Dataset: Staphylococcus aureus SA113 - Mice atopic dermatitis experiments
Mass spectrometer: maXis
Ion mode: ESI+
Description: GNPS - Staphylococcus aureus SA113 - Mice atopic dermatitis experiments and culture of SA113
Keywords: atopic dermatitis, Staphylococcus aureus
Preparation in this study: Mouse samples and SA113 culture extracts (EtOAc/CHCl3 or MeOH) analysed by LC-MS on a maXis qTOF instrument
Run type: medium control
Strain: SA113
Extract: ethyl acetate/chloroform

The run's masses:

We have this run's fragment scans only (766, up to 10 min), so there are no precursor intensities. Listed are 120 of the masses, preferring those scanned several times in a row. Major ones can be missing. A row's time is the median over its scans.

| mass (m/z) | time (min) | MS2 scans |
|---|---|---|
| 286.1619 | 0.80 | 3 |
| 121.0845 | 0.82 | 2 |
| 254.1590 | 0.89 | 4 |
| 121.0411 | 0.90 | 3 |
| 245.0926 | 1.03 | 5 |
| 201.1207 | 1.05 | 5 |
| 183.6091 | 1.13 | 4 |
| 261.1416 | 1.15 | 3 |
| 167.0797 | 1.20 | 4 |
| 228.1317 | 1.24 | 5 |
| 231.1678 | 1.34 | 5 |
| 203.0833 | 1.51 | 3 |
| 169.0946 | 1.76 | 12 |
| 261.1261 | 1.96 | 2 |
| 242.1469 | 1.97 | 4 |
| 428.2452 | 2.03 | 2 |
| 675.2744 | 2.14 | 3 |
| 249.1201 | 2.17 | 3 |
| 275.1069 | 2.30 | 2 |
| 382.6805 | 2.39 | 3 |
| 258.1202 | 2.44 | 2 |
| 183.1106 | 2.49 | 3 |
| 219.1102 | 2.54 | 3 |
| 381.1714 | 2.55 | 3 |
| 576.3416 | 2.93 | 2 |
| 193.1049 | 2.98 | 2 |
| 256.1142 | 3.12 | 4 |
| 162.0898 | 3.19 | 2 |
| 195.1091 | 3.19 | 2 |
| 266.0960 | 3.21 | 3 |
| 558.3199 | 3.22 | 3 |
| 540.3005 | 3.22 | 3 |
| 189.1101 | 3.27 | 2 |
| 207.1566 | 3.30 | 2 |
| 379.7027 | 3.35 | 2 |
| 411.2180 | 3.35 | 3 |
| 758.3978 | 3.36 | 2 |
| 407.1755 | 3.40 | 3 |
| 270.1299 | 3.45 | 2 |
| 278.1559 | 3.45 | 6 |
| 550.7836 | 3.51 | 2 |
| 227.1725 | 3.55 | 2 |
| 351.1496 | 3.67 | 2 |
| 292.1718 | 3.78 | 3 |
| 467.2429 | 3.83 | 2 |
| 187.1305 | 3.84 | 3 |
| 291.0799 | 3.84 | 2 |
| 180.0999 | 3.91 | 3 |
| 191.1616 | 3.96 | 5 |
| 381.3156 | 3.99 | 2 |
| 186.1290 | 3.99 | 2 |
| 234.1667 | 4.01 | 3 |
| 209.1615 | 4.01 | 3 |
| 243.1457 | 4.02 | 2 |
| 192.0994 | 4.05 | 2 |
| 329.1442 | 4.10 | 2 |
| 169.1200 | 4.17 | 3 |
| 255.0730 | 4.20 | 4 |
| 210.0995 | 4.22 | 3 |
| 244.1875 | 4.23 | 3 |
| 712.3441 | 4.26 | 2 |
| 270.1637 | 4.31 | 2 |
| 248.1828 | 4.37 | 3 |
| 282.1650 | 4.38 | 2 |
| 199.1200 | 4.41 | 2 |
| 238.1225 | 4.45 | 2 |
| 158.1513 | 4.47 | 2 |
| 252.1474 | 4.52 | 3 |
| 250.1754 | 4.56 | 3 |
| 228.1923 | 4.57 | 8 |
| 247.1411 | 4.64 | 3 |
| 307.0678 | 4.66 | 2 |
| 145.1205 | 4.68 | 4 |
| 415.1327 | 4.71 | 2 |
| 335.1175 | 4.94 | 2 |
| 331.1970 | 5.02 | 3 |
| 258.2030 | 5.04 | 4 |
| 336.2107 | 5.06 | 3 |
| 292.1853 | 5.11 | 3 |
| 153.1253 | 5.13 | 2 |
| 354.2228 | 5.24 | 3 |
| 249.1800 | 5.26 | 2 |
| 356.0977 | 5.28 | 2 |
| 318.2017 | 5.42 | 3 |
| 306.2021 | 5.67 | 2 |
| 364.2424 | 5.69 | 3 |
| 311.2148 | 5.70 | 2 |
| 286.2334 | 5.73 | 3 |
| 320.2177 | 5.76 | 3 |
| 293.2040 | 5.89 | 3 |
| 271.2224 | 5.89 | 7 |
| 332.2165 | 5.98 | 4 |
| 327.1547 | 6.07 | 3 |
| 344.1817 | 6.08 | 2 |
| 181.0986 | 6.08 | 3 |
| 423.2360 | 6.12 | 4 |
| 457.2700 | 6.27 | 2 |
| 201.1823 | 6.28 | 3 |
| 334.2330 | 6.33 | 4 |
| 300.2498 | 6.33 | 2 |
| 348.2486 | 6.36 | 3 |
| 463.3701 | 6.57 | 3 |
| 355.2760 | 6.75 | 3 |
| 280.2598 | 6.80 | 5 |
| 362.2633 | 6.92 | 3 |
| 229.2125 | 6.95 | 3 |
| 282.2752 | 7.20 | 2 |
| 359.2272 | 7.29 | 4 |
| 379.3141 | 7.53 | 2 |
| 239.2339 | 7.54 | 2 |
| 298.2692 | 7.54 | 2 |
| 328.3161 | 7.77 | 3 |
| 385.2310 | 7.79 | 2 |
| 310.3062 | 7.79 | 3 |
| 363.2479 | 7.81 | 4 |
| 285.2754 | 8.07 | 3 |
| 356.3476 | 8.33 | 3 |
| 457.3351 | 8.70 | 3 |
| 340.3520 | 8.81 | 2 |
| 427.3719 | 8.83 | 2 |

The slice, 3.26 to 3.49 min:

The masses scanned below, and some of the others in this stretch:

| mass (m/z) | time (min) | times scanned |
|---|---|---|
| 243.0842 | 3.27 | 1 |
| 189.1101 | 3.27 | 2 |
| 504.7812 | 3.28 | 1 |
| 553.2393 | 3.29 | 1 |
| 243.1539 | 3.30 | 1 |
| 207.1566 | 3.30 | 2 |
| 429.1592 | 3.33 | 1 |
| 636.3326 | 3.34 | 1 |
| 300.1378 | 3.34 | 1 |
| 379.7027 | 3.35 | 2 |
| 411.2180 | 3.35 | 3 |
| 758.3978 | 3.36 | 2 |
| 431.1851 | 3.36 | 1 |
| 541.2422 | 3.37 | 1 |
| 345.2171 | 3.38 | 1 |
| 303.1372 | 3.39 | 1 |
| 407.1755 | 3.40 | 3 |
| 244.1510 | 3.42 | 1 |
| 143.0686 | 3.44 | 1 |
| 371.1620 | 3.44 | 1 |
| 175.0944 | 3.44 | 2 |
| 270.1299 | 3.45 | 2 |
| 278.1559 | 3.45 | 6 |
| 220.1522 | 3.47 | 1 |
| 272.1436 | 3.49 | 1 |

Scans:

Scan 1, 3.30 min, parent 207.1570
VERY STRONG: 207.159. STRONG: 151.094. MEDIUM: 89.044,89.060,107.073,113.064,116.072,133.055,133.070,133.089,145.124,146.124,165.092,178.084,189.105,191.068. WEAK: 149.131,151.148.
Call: Unassigned.

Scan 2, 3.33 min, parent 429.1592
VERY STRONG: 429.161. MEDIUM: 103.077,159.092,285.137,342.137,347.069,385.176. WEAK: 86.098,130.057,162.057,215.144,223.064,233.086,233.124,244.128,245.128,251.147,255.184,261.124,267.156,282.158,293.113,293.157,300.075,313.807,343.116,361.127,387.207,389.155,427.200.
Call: Neutral losses: CO2 to 385.176. Low-mass fragments fit 86.098 C5H12N+.

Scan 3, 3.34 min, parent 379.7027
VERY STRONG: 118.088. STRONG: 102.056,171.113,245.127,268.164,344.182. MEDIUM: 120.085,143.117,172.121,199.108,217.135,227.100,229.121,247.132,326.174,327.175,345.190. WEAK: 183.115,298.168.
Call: Low-mass fragments fit 118.088 C5H12NO2+, 102.056 C4H8NO2+.

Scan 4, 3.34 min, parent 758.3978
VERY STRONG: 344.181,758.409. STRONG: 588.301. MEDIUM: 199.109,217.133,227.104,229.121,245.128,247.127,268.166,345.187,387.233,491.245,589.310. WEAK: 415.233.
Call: Ion C37H56N7O10+, likely [M+H]+ of C37H55N7O10; structure open.
Assigned peaks: m/z 758.409 C37H56N7O10+ (precursor); m/z 589.310 C31H45N2O9+; m/z 268.166 C13H22N3O3+; m/z 245.128 C14H17N2O2+; m/z 217.133 C13H17N2O+; m/z 199.109 C9H15N2O3+
Structure candidates for C37H55N7O10 [M+H]+, most likely first: CC(NC(=O)C(N)C(C)C)C(=O)N1CCCC1C(=O)NC(Cc1ccccc1)C(=O)N1CCCC1C(=O)NC(CCC(=O)O)C(=O)NC(C(=O)O)C(C)C (in silico): 0.22; not listed: 0.78

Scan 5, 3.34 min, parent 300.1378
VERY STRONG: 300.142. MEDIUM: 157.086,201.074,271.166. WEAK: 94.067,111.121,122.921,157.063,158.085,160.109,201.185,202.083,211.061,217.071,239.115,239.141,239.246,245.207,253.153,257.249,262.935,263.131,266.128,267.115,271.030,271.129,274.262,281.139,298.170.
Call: Best ion formula, uncertain: C12H23NNaO6+. This ion alone may not settle the call.

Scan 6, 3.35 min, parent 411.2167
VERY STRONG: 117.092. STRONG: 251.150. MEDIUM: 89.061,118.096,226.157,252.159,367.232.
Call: Neutral losses: CO2 to 367.232. Low-mass fragments fit 89.061 C4H9O2+.

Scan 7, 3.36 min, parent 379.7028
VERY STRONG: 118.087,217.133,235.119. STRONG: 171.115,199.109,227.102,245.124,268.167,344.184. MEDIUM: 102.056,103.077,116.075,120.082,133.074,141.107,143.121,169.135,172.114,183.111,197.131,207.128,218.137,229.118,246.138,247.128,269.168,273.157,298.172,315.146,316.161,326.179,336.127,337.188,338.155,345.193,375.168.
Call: Low-mass fragments fit 118.087 C5H12NO2+, 102.056 C4H8NO2+.

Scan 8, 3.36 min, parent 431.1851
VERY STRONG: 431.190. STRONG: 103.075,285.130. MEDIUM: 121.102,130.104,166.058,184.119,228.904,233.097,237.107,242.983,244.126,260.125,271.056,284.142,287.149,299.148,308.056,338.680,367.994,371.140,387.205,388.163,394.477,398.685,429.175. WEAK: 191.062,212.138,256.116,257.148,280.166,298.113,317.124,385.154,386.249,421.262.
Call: Neutral losses: C5H8O4 to 299.148, C6H10O4 to 285.130. Low-mass fragments fit 121.102 C9H13+.

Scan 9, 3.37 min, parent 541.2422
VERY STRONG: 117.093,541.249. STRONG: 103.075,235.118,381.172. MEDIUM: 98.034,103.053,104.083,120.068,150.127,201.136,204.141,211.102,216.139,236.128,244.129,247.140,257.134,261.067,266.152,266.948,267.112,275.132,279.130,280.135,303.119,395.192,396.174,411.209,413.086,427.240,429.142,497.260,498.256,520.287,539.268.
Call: Neutral losses: CO2 to 497.260, C6H10O4 to 395.192. Low-mass fragments fit 117.093 C6H13O2+, 104.083 C3H10N3O+, 98.034 C3H4N3O+.

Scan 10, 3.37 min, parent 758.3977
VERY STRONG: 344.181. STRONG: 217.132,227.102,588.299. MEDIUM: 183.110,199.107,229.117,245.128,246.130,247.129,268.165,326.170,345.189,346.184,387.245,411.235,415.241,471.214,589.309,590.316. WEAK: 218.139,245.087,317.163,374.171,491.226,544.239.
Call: Ion C37H56N7O10+, likely [M+H]+ of C37H55N7O10; structure open.
Assigned peaks: m/z 268.165 C13H22N3O3+; m/z 245.128 C14H17N2O2+; m/z 183.110 C4H15N4O4+
Structure candidates for C37H55N7O10 [M+H]+, most likely first: CC(NC(=O)C(N)C(C)C)C(=O)N1CCCC1C(=O)NC(Cc1ccccc1)C(=O)N1CCCC1C(=O)NC(CCC(=O)O)C(=O)NC(C(=O)O)C(C)C (in silico): 0.22; not listed: 0.78

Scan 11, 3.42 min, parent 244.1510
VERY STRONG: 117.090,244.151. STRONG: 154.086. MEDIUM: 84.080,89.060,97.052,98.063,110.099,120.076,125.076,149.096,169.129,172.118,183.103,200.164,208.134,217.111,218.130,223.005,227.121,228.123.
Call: Neutral losses: CO2 to 200.164. Candidate ion formulas, none certain: C12H22NO4+, score 0.63. Assuming C12H22NO4+: assigned product ions: 228.123 C11H18NO4+, 208.134 C12H18NO2+, 200.164 C11H22NO2+, 183.103 C10H15O3+, 154.086 C8H12NO2+, 149.096 C10H13O+, 117.090 C6H13O2+, 89.060 C4H9O2+, 84.080 C5H10N+.

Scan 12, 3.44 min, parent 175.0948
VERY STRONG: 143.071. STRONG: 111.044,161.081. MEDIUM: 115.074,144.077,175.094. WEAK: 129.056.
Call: [M+H]+ of C8H14O4, probably Dimethyl adipate, COC(=O)CCCCC(=O)OC.
Assigned peaks: m/z 161.081 C7H13O4+ (CH2 lost); m/z 143.071 C7H11O3+ (CH4O lost); m/z 129.056 C6H9O3+ (C2H6O lost); m/z 115.074 C6H11O2+ from *CCCCC(=O)OC; m/z 111.044 C6H7O2+
Structure candidates for C8H14O4 [M+H]+, most likely first: Dimethyl adipate, COC(=O)CCCCC(=O)OC: 0.81; not listed: 0.19

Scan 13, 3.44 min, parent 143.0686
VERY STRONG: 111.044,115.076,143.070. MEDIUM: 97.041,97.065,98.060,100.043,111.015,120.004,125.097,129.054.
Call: The ion is C7H11O3+. May be an in-source fragment.
Assigned peaks: m/z 143.070 C7H11O3+ (precursor); m/z 129.054 C6H9O3+ (CH2 lost); m/z 115.076 C6H11O2+ (CO lost); m/z 111.044 C6H7O2+ (CH4O lost); m/z 97.065 C6H9O+ (CH2O2 lost)

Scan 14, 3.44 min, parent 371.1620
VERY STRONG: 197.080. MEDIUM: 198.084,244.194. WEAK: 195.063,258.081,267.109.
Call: Comes out with scan 12, and the two masses fit one molecule, C8H14O4, as [M+H]+ there and [2M+Na]+ here. [2M+Na]+ of C8H14O4, probably Dimethyl adipate, COC(=O)CCCCC(=O)OC. This ion alone may not settle the call.
Assigned peaks: m/z 267.109 C10H19O8+; m/z 195.063 C8H12NaO4+

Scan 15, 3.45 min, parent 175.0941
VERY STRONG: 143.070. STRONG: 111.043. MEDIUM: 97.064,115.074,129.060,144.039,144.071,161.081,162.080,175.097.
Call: [M+H]+ of C8H14O4, probably Dimethyl adipate, COC(=O)CCCCC(=O)OC.
Assigned peaks: m/z 175.097 C8H15O4+ (precursor); m/z 161.081 C7H13O4+ (CH2 lost); m/z 143.070 C7H11O3+ (CH4O lost); m/z 111.043 C6H7O2+; m/z 97.064 C6H9O+ (C2H6O3 lost)
Structure candidates for C8H14O4 [M+H]+, most likely first: Dimethyl adipate, COC(=O)CCCCC(=O)OC: 0.81; not listed: 0.19

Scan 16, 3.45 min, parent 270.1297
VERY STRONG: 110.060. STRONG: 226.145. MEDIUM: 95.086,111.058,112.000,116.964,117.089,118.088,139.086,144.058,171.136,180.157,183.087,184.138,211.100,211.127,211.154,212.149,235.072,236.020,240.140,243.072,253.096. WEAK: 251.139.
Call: Low-mass fragments fit 118.088 C5H12NO2+. Candidate ion formulas, none certain: C13H20NO5+, score 0.10.

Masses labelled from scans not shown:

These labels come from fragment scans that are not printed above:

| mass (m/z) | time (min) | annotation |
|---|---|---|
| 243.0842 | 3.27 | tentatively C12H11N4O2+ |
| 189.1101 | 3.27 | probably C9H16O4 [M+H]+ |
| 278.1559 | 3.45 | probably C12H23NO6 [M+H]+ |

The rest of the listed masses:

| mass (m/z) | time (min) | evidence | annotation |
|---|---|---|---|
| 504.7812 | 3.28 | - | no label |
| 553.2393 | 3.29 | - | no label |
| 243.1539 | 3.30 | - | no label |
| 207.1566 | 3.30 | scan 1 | no label |
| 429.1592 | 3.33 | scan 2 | no label |
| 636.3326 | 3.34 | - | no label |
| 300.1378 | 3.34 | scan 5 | tentatively C12H23NNaO6+ |
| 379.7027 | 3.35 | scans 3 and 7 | no label |
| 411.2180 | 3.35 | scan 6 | no label |
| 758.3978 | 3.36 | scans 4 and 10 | probably C37H55N7O10 [M+H]+ |
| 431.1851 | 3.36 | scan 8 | no label |
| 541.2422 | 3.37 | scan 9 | no label |
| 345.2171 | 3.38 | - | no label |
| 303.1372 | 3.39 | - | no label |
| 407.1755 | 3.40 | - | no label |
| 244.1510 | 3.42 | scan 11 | no label |
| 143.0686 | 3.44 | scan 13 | C7H11O3+ |
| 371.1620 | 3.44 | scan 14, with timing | probably [2M+Na]+ of the molecule that gives 175.0944 (likely Dimethyl adipate), usually a lab contaminant |
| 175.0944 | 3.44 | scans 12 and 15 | likely Dimethyl adipate, C8H14O4 [M+H]+, usually a lab contaminant |
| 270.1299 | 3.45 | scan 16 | no label |
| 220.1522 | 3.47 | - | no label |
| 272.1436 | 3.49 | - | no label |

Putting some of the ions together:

- At 3.44 min, 2 masses probably come from one molecule, likely Dimethyl adipate (C8H14O4), usually a lab contaminant: 175.0944 [M+H]+ and 371.1620 [2M+Na]+.